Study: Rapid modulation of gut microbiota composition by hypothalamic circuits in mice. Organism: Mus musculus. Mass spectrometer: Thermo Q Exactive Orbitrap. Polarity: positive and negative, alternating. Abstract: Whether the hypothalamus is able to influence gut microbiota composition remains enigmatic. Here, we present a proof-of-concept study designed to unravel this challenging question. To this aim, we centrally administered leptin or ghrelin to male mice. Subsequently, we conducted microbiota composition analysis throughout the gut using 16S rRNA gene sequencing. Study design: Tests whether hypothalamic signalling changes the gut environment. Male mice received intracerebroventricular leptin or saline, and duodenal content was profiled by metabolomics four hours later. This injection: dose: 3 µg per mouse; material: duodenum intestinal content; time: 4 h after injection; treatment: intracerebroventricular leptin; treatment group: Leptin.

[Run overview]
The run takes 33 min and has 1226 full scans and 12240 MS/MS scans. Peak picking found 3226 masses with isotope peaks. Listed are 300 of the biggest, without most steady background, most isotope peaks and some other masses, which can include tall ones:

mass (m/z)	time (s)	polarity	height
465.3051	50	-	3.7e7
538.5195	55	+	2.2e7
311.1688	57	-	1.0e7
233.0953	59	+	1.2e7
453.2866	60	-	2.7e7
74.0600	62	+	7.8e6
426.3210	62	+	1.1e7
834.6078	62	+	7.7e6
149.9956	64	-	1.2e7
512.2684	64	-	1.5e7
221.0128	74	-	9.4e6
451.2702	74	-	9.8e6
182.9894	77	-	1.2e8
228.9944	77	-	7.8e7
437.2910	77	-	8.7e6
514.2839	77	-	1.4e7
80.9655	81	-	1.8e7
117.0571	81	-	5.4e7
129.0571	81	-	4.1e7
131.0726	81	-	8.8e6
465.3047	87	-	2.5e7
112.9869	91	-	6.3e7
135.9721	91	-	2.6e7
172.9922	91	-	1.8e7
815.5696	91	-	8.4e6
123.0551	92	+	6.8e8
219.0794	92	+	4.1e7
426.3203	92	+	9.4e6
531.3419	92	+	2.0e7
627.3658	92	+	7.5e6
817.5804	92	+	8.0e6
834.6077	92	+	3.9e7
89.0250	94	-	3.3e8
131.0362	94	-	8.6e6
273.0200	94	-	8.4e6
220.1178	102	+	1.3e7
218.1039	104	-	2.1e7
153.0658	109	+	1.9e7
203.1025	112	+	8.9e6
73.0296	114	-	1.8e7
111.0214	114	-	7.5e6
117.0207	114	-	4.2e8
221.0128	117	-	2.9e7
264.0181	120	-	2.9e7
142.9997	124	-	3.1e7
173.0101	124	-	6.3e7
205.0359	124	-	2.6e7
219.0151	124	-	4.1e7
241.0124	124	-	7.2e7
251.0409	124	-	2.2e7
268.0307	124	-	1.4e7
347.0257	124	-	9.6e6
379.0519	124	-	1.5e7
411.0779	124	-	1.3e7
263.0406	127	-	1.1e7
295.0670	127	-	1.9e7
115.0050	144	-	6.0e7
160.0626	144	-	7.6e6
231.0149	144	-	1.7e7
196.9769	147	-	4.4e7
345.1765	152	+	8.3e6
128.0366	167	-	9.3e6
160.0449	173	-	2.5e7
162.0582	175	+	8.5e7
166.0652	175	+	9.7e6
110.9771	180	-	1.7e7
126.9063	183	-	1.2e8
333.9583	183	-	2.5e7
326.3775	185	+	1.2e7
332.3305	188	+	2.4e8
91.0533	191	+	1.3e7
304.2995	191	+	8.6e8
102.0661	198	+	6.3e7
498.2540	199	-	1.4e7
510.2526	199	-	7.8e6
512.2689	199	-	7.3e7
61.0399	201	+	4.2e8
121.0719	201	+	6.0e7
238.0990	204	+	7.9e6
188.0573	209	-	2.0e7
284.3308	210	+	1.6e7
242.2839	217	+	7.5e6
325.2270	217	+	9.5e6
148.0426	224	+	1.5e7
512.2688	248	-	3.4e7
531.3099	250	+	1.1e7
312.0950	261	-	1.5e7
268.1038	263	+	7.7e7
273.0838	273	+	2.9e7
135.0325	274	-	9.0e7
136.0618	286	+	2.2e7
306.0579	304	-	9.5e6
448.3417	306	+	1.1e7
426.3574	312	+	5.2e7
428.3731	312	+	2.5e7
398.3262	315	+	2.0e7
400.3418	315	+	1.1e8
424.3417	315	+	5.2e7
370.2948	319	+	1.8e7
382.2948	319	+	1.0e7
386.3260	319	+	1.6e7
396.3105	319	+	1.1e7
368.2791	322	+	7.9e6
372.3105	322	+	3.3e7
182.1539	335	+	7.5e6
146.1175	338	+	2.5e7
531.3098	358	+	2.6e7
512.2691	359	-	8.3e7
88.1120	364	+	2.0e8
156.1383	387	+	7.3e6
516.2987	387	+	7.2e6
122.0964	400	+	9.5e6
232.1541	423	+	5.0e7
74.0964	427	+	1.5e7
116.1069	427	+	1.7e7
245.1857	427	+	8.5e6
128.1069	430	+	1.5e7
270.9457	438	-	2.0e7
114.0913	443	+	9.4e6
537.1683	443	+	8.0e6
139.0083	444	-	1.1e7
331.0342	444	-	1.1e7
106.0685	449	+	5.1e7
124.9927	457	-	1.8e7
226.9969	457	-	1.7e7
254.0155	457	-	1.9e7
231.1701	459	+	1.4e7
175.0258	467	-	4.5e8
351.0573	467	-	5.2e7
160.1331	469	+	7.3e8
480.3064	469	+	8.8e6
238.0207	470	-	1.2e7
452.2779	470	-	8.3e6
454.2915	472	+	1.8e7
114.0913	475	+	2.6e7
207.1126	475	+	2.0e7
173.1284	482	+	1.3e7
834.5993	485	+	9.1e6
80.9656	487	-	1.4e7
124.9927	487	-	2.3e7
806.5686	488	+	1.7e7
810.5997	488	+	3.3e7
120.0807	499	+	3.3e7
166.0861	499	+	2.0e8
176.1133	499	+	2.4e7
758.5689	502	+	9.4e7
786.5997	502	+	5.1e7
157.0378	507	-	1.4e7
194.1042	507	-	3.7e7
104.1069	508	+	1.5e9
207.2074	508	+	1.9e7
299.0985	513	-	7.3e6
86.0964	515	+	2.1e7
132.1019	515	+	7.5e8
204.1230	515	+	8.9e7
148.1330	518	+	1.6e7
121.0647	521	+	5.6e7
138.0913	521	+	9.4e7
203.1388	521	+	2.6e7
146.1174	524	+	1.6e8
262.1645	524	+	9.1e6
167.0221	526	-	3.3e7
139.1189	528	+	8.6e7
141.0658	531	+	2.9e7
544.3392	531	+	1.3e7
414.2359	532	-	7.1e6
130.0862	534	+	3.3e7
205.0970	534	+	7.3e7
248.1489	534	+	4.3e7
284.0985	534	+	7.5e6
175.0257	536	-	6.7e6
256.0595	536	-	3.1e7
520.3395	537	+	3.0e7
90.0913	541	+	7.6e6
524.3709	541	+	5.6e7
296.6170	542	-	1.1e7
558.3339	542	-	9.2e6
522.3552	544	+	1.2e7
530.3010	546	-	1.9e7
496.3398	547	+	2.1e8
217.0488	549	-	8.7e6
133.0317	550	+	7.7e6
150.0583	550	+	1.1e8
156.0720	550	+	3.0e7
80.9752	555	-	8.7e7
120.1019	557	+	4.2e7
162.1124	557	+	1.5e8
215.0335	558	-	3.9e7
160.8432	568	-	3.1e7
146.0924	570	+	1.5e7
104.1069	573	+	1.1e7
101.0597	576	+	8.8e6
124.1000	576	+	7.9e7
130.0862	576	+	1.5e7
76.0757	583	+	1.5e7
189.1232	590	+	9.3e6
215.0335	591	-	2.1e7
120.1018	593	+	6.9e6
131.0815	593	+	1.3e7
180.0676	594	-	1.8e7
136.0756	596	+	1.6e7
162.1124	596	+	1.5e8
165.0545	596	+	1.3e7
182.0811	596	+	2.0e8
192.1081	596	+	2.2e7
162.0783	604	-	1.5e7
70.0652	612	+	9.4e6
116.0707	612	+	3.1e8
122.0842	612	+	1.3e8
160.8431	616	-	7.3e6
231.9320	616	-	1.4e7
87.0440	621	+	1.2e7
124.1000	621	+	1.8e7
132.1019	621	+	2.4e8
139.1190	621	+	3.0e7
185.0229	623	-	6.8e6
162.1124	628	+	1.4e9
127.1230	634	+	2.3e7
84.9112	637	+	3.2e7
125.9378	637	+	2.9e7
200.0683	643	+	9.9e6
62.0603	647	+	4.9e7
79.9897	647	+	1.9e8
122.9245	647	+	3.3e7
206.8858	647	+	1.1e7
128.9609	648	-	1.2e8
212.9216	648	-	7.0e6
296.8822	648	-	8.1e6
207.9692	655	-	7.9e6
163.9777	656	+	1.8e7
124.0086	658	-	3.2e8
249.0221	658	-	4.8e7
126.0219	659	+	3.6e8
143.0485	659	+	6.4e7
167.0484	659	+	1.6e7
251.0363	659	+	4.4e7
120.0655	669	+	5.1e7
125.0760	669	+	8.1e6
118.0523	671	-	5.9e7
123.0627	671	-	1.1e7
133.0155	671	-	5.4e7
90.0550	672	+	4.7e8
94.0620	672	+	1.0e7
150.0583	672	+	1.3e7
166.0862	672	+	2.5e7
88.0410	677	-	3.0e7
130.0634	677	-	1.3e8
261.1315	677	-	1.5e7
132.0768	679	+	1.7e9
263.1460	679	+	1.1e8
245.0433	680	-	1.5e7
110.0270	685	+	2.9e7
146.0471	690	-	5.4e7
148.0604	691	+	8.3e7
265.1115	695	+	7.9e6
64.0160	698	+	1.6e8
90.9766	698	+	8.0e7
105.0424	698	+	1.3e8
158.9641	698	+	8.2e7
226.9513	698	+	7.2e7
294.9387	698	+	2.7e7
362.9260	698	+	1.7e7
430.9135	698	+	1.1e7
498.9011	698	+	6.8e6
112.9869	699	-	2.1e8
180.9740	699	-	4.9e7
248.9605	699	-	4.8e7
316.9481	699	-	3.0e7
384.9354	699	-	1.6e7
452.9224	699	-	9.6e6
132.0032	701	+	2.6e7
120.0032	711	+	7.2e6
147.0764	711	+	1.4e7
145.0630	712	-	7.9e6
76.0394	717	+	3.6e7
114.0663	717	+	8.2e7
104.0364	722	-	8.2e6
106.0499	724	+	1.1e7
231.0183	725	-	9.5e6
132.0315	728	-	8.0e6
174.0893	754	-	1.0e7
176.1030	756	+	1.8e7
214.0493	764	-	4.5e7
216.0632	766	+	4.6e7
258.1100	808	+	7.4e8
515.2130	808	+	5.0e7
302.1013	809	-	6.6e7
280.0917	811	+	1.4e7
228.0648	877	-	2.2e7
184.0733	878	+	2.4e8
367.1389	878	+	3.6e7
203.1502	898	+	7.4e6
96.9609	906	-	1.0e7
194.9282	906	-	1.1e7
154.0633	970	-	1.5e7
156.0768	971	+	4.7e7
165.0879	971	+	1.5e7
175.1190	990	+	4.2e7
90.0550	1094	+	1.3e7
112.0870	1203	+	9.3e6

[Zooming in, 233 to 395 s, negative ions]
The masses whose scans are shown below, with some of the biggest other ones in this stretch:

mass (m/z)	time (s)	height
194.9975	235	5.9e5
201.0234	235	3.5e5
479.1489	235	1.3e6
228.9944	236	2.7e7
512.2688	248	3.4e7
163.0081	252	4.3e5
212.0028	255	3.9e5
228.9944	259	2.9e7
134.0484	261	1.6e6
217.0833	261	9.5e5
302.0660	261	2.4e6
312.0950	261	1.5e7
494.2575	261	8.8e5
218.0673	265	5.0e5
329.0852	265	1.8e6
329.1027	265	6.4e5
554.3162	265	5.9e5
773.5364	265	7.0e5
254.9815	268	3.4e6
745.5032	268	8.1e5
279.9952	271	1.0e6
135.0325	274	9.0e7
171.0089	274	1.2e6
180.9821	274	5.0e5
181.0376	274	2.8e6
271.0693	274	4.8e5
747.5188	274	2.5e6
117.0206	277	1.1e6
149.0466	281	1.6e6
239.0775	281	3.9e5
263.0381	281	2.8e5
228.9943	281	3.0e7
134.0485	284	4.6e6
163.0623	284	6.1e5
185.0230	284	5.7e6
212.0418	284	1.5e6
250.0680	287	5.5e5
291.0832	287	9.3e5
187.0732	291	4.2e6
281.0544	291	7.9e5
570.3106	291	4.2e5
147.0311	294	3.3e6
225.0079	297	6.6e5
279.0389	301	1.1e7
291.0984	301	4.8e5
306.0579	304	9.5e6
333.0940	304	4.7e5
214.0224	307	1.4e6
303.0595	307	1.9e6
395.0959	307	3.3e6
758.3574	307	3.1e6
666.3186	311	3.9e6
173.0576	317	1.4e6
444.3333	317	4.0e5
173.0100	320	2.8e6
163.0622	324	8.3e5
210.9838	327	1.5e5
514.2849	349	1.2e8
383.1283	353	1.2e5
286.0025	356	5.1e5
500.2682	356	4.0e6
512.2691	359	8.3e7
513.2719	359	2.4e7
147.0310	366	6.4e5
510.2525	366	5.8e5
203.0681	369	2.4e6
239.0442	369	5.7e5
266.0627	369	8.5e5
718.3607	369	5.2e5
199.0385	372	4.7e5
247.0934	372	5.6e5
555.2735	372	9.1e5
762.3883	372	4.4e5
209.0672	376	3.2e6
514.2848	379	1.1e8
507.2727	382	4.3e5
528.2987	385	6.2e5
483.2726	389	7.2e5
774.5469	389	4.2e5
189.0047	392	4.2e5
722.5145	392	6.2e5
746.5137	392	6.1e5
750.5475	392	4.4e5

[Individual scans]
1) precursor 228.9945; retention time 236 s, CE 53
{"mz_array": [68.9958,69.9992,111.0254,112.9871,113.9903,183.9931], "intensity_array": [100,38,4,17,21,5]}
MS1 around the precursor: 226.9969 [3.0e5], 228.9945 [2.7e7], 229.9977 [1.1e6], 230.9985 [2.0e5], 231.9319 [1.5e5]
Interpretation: The ion is C4H3F6O4-. This scan alone may not settle the call. (p = 0.97).
Fragment ions:
m/z 68.9958 CF3- (loss of C3H3F3O4)

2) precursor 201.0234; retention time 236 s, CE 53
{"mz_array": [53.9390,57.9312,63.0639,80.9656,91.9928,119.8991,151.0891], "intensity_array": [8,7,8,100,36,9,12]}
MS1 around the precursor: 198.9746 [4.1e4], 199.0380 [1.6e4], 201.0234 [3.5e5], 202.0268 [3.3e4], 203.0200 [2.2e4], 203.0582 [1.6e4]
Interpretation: Reads as inorganic or metal-containing ion. (p = 0.65)

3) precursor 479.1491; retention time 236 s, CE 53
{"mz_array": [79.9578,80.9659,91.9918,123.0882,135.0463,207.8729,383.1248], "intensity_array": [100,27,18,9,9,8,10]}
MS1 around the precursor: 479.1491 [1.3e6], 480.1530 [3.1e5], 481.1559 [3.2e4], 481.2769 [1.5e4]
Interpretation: Ranked ion formulas (unconfirmed): C28H25F2O3S-, score 0.32. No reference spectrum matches.

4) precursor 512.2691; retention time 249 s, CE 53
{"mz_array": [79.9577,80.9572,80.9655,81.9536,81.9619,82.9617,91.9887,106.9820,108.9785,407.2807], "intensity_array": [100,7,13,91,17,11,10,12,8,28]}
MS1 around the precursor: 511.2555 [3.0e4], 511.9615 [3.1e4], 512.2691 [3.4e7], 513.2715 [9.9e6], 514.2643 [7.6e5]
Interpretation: Ion C26H42NO7S-, likely [M-H]- of C26H43NO7S; structure open. (p = 0.90).
Structure candidates for C26H43NO7S [M-H]-, most likely first:
0.15 CC(C=CC(=O)NCCS(=O)(=O)O)C1CCC2C3C(O)C(O)C4CC(O)CCC4(C)C3CCC12C
0.03 CC(CCC(=O)NCCS(=O)(=O)O)C1CCC2C3C(O)C=C4CC(O)CCC4(C)C3CC(O)C12C (in silico)
0.82 something else
Fragment ions:
m/z 80.9655 HO3S-
m/z 407.2807 C24H39O5- (loss of C2H3NO2S)

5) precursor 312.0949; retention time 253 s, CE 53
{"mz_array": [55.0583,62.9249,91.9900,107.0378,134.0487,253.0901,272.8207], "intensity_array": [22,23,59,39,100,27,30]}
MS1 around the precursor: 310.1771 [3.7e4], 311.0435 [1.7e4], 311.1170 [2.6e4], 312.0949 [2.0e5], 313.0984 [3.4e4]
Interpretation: Tentatively Adenosine, Nc1ncnc2c1ncn2C1OC(CO)C(O)C1O (C10H13N5O4, [M+HCOO]-). (p = 0.65).
Structure candidates for C10H13N5O4 [M+HCOO]-, most likely first:
0.65 Adenosine, Nc1ncnc2c1ncn2C1OC(CO)C(O)C1O
0.35 something else
Fragment ions:
m/z 107.0378 C6H5NO-•
m/z 134.0487 C7H6N2O-•

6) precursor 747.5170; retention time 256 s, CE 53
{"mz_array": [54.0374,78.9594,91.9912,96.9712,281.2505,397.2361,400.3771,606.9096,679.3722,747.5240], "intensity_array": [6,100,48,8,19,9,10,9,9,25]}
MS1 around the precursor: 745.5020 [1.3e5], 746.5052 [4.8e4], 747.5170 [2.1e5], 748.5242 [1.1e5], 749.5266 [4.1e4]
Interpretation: Likely the lipid PA 36:1 (C39H75O8P, [M+HCOO]-). This scan alone may not settle the call. (p = 0.75).
Fragment ions:
m/z 78.9594 O3P-
m/z 397.2361 C18H38O7P-
m/z 747.5240 C40H76O10P- (precursor)

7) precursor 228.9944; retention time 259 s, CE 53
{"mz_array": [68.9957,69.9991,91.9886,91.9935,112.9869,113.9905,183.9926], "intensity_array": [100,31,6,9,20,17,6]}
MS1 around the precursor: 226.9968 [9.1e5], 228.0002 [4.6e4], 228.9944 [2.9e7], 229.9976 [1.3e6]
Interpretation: The ion is C4H3F6O4-. (p = 0.97). Likely class: Organooxygen compounds. This scan alone may not settle the call.
Fragment ions:
m/z 68.9957 CF3- (loss of C3H3F3O4)

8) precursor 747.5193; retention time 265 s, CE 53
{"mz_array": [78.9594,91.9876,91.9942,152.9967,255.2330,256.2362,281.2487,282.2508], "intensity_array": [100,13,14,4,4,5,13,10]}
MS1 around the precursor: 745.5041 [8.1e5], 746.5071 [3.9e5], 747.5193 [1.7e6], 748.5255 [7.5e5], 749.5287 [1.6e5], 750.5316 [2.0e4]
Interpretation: Likely the lipid PA 36:1 (C39H75O8P, [M+HCOO]-). This scan alone may not settle the call. (p = 0.75).
Fragment ions:
m/z 78.9594 O3P-
m/z 152.9967 C3H6O5P-
m/z 255.2330 C16H31O2-
m/z 281.2487 C18H33O2-

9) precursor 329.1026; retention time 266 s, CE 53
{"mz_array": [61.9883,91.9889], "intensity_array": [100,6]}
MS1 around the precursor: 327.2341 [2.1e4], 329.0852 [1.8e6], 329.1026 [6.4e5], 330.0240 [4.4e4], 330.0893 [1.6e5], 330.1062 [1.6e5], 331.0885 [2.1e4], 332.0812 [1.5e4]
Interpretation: Best ion formula, uncertain: C18H17O6-. This scan alone may not settle the call. Some main peaks are unassigned, so the spectrum may be mixed. The spectrum may be mixed.

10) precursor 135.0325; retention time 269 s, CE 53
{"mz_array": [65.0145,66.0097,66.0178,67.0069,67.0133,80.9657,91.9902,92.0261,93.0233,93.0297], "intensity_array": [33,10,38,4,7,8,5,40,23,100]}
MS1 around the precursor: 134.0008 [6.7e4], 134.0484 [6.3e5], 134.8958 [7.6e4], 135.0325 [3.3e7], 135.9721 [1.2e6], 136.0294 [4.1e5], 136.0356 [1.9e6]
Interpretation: Best ion formula, uncertain: C5H3N4O-. Some main peaks are unassigned, so the spectrum may be mixed.

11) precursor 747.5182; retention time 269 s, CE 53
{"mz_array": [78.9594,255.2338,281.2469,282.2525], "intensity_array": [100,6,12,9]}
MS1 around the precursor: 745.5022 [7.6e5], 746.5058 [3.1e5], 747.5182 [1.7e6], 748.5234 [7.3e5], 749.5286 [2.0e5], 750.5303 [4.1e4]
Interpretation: Likely the lipid PA 36:1 (C39H75O8P, [M+HCOO]-). This scan alone may not settle the call. (p = 0.75).
Fragment ions:
m/z 78.9594 O3P-
m/z 255.2338 C16H31O2-

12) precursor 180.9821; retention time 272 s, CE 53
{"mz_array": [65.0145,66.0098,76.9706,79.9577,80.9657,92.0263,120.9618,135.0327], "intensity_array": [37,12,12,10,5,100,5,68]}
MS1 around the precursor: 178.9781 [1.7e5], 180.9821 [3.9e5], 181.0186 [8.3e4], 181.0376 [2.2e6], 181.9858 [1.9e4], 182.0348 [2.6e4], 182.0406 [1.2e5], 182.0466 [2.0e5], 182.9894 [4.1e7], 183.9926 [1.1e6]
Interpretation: Reads as inorganic or metal-containing ion. This scan alone may not settle the call. (p = 0.78) The spectrum may be mixed.

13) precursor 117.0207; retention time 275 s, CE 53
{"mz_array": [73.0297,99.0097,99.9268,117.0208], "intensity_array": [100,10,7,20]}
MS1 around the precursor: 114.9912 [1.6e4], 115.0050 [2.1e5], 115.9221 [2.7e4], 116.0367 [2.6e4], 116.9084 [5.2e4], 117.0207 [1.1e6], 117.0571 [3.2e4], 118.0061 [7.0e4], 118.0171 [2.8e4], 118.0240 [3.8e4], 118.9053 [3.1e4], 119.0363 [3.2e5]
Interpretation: Best ion formula, uncertain: C5HN4-. Another ion of the same compound would help confirm this.

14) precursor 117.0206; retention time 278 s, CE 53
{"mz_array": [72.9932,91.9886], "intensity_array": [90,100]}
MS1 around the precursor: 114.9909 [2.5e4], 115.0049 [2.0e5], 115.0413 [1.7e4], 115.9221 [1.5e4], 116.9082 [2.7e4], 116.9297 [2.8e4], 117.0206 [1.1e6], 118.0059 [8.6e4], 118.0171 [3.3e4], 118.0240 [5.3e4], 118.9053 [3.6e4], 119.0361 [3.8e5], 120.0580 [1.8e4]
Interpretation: Best ion formula, uncertain: C5HN4-. Another ion of the same compound would help confirm this. Some main peaks are unassigned, so the spectrum may be mixed.

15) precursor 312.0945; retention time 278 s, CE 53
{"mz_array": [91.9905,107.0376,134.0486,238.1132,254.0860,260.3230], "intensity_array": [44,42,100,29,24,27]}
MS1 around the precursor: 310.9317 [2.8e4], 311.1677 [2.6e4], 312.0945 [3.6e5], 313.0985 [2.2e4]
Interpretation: Tentatively Adenosine, Nc1ncnc2c1ncn2C1OC(CO)C(O)C1O (C10H13N5O4, [M+HCOO]-). (p = 0.66).
Structure candidates for C10H13N5O4 [M+HCOO]-, most likely first:
0.66 Adenosine, Nc1ncnc2c1ncn2C1OC(CO)C(O)C1O
0.34 something else
Fragment ions:
m/z 107.0376 C6H5NO-•
m/z 134.0486 C7H6N2O-•

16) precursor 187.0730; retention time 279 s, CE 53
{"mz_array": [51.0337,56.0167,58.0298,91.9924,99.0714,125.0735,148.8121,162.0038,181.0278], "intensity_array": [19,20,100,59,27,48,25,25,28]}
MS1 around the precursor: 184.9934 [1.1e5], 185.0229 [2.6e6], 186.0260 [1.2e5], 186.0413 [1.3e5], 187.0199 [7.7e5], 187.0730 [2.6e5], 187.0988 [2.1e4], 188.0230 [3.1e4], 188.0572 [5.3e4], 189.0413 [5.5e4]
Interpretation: Best ion formula, uncertain: C7H11N2O4-. This scan alone may not settle the call. Some main peaks are unassigned, so the spectrum may be mixed. The spectrum may be mixed.

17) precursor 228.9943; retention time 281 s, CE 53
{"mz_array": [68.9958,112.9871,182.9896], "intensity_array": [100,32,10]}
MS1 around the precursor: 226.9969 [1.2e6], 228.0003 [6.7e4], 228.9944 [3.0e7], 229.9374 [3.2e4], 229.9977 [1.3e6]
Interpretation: The ion is C4H3F6O4-. (p = 0.99).
Fragment ions:
m/z 68.9958 CF3- (loss of C3H3F3O4)
m/z 182.9896 C3HF6O2- (loss of CH2O2)

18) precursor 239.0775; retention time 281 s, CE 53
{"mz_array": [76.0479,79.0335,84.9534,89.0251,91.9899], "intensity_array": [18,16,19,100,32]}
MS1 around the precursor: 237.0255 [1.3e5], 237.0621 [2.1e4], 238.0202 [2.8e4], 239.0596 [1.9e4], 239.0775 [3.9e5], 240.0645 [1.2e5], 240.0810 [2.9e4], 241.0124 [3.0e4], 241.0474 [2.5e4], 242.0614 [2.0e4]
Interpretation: Best ion formula, uncertain: C8H15O8-. This scan alone may not settle the call. (p = 0.72).
Fragment ions:
m/z 89.0251 C3H5O3- (loss of C5H10O5)

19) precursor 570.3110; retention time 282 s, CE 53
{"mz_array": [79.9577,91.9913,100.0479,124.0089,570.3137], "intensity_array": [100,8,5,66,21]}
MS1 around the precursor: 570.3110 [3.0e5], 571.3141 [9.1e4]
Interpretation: Best ion formula, uncertain: C29H48NO8S-. (p = 0.64)

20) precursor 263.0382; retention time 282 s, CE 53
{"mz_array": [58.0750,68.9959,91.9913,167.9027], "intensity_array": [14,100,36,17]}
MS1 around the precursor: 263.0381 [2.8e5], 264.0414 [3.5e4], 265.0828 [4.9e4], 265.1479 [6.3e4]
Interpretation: Best ion formula, uncertain: C7H10F3O7-. Another ion of the same compound would help confirm this. (p = 0.69).
Fragment ions:
m/z 68.9959 CF3- (loss of C6H10O7)

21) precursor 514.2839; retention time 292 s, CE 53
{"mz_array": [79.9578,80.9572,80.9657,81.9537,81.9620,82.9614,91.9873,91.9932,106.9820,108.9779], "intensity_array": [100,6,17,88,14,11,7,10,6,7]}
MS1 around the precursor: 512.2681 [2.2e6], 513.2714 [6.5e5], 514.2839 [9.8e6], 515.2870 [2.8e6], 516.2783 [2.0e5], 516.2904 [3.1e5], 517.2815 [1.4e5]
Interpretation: Ion C26H44NO7S-, likely [M-H]- of C26H45NO7S; structure open. (p = 0.84). Likely class: Steroids and steroid derivatives.
Structure candidates for C26H45NO7S [M-H]-, most likely first:
0.07 taurohyocholic acid, CC(CCC(=O)NCCS(=O)(=O)O)C1CCC2C3C(O)C(O)C4CC(O)CCC4(C)C3CCC12C
0.06 Taurocholic acid, CC(CCC(=O)NCCS(=O)(=O)O)C1CCC2C3C(O)CC4CC(O)CCC4(C)C3CC(O)C12C
0.04 CC(CCC(=O)NCCS(=O)(=O)O)C1CCC2C3(O)CCC4CC(O)CCC4(C)C3CC(O)C12C
0.83 something else
Fragment ions:
m/z 80.9657 HO3S-

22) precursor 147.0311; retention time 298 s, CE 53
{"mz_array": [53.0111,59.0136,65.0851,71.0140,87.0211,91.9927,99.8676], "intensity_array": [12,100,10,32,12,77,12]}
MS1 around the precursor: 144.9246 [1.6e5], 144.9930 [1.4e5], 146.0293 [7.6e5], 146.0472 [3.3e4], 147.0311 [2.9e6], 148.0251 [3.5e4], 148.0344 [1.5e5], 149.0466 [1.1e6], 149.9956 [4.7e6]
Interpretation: Low-mass fragments fit 71.0140 C3H3O2-, 59.0136 C2H3O2-. Formula: undetermined. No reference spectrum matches.

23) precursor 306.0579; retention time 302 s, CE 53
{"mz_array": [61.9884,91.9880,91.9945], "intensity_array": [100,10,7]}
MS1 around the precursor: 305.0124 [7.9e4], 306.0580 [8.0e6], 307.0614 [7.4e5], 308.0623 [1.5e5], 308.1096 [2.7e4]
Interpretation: Ranked ion formulas (unconfirmed): C15H10F2NO4-, score 0.16. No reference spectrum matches.

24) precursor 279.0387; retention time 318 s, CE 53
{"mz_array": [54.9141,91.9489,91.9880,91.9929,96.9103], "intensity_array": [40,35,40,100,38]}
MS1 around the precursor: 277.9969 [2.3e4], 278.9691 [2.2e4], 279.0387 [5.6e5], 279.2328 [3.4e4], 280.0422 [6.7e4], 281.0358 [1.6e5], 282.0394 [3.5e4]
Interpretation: Reads as inorganic or metal-containing ion. (p = 0.65)

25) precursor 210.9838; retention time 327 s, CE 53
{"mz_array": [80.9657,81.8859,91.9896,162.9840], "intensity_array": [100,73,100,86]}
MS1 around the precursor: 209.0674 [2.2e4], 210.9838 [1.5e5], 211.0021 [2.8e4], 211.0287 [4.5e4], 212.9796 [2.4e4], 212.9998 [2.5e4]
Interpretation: Reads as inorganic or metal-containing ion. (p = 0.65)

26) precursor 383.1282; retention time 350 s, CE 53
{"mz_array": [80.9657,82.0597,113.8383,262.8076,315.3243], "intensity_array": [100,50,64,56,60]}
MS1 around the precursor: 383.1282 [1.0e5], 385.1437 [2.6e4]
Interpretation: Best ion formula, uncertain: C17H23N2O6S-. Some main peaks are unassigned, so the spectrum may be mixed.

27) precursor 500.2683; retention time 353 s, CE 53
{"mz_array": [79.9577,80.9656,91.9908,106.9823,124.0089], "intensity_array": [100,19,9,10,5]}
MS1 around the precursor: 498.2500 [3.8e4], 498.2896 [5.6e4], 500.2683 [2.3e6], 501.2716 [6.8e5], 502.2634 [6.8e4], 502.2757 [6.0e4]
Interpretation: Likely CC(CC(=O)NCCS(=O)(=O)O)C1CCC2C3C(O)CC4CC(O)CCC4(C)C3CC(O)C12C or a close isomer (C25H43NO7S, [M-H]-). (p = 0.84). Likely class: Steroids and steroid derivatives.
Structure candidates for C25H43NO7S [M-H]-, most likely first:
0.16 CC(CC(=O)NCCS(=O)(=O)O)C1CCC2C3C(O)CC4CC(O)CCC4(C)C3CC(O)C12C
0.04 CC(CC(=O)NCCS(=O)(=O)O)C1CCC2C3C(O)C(O)C4CC(O)CCC4(C)C3CCC12C (in silico)
0.03 CC12CCC(O)CC1CC(O)C1C2CC(O)C2(C)C(CCCC(=O)NCCS(=O)(=O)O)CCC12
0.77 something else
Fragment ions:
m/z 80.9656 HO3S-

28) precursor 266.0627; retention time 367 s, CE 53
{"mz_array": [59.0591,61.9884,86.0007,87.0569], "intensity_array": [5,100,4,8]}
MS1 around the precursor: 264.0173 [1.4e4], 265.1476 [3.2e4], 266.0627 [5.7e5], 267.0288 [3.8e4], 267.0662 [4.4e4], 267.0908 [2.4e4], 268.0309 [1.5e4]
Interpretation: The ion is best explained as C7H12N3O8-.
Fragment ions:
m/z 87.0569 C3H7N2O- (loss of C4H5NO7)

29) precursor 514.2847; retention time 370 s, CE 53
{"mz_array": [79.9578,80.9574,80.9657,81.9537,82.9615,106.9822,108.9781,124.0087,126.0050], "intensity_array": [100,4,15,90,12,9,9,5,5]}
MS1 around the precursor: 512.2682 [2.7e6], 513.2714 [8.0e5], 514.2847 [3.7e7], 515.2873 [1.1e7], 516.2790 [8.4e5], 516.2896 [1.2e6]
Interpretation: Ion C26H44NO7S-, likely [M-H]- of C26H45NO7S; structure open. (p = 0.85).
Structure candidates for C26H45NO7S [M-H]-, most likely first:
0.07 taurohyocholic acid, CC(CCC(=O)NCCS(=O)(=O)O)C1CCC2C3C(O)C(O)C4CC(O)CCC4(C)C3CCC12C
0.06 Taurocholic acid, CC(CCC(=O)NCCS(=O)(=O)O)C1CCC2C3C(O)CC4CC(O)CCC4(C)C3CC(O)C12C
0.04 CC(CCC(=O)NCCS(=O)(=O)O)C1CCC2C3(O)CCC4CC(O)CCC4(C)C3CC(O)C12C
0.83 something else
Fragment ions:
m/z 80.9657 HO3S-
m/z 126.0050 CH4NO6-

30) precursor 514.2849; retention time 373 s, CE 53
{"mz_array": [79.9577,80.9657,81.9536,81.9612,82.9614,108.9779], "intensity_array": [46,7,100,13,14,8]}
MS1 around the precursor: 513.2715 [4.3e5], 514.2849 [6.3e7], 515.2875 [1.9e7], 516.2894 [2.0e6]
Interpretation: Best ion formula, uncertain: C26H44NO7S-. Some main peaks are unassigned, so the spectrum may be mixed.

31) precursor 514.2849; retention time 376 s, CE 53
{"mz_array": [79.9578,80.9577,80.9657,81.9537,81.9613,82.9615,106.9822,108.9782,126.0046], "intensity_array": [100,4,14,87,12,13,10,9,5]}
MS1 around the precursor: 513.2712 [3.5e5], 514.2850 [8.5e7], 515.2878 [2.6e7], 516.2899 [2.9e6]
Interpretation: Ion C26H44NO7S-, likely [M-H]- of C26H45NO7S; structure open. (p = 0.85).
Structure candidates for C26H45NO7S [M-H]-, most likely first:
0.07 taurohyocholic acid, CC(CCC(=O)NCCS(=O)(=O)O)C1CCC2C3C(O)C(O)C4CC(O)CCC4(C)C3CCC12C
0.06 Taurocholic acid, CC(CCC(=O)NCCS(=O)(=O)O)C1CCC2C3C(O)CC4CC(O)CCC4(C)C3CC(O)C12C
0.04 CC(CCC(=O)NCCS(=O)(=O)O)C1CCC2C3(O)CCC4CC(O)CCC4(C)C3CC(O)C12C
0.83 something else
Fragment ions:
m/z 80.9657 HO3S-
m/z 126.0046 CH4NO6-

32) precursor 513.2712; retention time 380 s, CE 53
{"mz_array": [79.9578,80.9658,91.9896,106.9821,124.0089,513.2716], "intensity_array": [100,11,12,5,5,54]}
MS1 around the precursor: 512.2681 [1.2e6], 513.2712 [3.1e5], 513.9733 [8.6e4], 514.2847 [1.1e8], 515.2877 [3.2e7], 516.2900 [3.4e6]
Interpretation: Ion C26H42NO7S-, likely [M-H]- of C26H43NO7S; structure open. What was isolated is the M+1 isotope of that ion. (p = 0.82)

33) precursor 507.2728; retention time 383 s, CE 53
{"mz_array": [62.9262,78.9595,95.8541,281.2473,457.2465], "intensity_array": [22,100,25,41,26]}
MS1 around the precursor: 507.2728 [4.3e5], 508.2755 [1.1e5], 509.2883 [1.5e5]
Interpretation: Best ion formula, uncertain: C24H44O9P-.

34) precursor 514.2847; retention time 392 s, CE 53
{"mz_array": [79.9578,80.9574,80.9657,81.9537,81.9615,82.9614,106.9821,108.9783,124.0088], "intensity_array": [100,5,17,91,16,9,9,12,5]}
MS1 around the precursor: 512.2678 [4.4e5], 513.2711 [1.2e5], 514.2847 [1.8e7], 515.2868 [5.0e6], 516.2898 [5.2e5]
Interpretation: Ion C26H44NO7S-, likely [M-H]- of C26H45NO7S; structure open. (p = 0.85).
Structure candidates for C26H45NO7S [M-H]-, most likely first:
0.07 taurohyocholic acid, CC(CCC(=O)NCCS(=O)(=O)O)C1CCC2C3C(O)C(O)C4CC(O)CCC4(C)C3CCC12C
0.06 Taurocholic acid, CC(CCC(=O)NCCS(=O)(=O)O)C1CCC2C3C(O)CC4CC(O)CCC4(C)C3CC(O)C12C
0.04 CC(CCC(=O)NCCS(=O)(=O)O)C1CCC2C3(O)CCC4CC(O)CCC4(C)C3CC(O)C12C
0.83 something else
Fragment ions:
m/z 80.9657 HO3S-

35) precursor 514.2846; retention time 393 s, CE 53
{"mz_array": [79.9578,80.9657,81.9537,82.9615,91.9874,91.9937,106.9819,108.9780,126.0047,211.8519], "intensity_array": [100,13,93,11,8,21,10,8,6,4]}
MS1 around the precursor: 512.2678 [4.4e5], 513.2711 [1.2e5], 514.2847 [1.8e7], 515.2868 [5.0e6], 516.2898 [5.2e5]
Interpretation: Ion C26H44NO7S-, likely [M-H]- of C26H45NO7S; structure open. (p = 0.83).
Structure candidates for C26H45NO7S [M-H]-, most likely first:
0.07 taurohyocholic acid, CC(CCC(=O)NCCS(=O)(=O)O)C1CCC2C3C(O)C(O)C4CC(O)CCC4(C)C3CCC12C
0.06 Taurocholic acid, CC(CCC(=O)NCCS(=O)(=O)O)C1CCC2C3C(O)CC4CC(O)CCC4(C)C3CC(O)C12C
0.04 CC(CCC(=O)NCCS(=O)(=O)O)C1CCC2C3(O)CCC4CC(O)CCC4(C)C3CC(O)C12C
0.83 something else
Fragment ions:
m/z 80.9657 HO3S-
m/z 106.9819 C2H3O3S-
m/z 126.0047 CH4NO6-

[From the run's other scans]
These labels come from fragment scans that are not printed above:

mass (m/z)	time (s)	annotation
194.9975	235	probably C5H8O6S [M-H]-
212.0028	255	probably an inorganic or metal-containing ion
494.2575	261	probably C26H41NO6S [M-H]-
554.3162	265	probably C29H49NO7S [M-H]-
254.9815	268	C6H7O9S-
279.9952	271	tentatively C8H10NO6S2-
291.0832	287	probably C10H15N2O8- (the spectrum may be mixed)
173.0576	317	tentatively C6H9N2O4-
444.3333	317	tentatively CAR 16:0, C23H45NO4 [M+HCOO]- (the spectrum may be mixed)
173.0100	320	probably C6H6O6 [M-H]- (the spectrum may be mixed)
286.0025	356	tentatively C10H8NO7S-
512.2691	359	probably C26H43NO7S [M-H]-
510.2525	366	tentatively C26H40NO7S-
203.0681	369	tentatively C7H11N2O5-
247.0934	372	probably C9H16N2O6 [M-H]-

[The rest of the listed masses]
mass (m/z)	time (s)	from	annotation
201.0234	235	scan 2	probably an inorganic or metal-containing ion
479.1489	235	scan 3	unassigned
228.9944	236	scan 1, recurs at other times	probably C4H3F6O4- (perhaps background, or a peak's tail)
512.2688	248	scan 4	probably C26H43NO7S [M-H]-
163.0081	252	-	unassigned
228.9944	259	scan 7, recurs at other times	probably C4H3F6O4- (perhaps background, or a peak's tail)
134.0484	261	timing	probably an in-source fragment of the molecule that gives 312.0950 (tentatively Adenosine)
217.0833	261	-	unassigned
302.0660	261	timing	probably [M+Cl]- of the molecule that gives 312.0950 (tentatively Adenosine)
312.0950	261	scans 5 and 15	tentatively Adenosine, C10H13N5O4 [M+HCOO]-
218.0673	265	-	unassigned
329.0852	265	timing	probably [M+NO3]- of the molecule that gives 312.0950 (tentatively Adenosine)
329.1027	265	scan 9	tentatively C18H17O6- (the spectrum may be mixed)
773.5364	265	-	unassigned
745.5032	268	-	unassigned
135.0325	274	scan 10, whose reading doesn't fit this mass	unassigned
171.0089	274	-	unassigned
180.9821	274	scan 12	probably an inorganic or metal-containing ion
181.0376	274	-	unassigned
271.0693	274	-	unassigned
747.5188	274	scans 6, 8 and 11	likely PA 36:1, C39H75O8P [M+HCOO]-
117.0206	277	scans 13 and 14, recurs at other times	tentatively C5HN4- (perhaps background, or a peak's tail)
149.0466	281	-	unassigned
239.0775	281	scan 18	tentatively C8H15O8-
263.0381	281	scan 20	tentatively C7H10F3O7-
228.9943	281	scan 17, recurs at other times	C4H3F6O4- (perhaps background, or a peak's tail)
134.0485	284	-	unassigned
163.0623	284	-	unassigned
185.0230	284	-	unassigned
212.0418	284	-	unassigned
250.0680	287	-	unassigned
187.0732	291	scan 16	tentatively C7H11N2O4- (the spectrum may be mixed)
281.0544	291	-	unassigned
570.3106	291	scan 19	tentatively C29H48NO8S-
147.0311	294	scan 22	unassigned
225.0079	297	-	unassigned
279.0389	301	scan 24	probably an inorganic or metal-containing ion
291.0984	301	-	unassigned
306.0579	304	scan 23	unassigned
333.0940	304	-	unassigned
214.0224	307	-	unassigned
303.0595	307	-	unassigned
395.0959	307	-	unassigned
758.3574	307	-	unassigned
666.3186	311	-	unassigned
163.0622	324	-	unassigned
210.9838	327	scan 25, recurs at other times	probably an inorganic or metal-containing ion (perhaps background, or a peak's tail)
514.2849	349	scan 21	probably C26H45NO7S [M-H]-
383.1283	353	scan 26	tentatively C17H23N2O6S- (the spectrum may be mixed)
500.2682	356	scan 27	likely CC(CC(=O)NCCS(=O)(=O)O)C1CCC2C3C(O)CC4CC(O)CCC4(C)C3CC(O)C12C or an isomer, C25H43NO7S [M-H]-
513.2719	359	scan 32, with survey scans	probably an isotope peak of 512.2691
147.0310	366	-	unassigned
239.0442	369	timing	probably [M+Cl]- of the molecule that gives 203.0681 (tentatively C7H12N2O5)
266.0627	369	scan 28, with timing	probably [M+NO3]- of the molecule that gives 203.0681 (tentatively C7H12N2O5)
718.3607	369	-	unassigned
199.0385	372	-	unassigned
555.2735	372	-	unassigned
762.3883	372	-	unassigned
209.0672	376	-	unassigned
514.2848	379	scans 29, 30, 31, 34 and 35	probably C26H45NO7S [M-H]-
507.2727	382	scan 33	tentatively C24H44O9P-
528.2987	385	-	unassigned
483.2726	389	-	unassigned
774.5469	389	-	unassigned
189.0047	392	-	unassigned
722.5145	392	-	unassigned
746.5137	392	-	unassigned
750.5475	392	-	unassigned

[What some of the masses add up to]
- At 261 s, 4 masses probably come from one molecule, tentatively Adenosine (C10H13N5O4): 312.0950 [M+HCOO]-, 302.0660 [M+Cl]-, 329.0852 [M+NO3]- and 134.0484 fragment.
- At 369 s, 3 masses probably come from one molecule, C7H12N2O5: 203.0681 [M-H]-, 239.0442 [M+Cl]- and 266.0627 [M+NO3]-.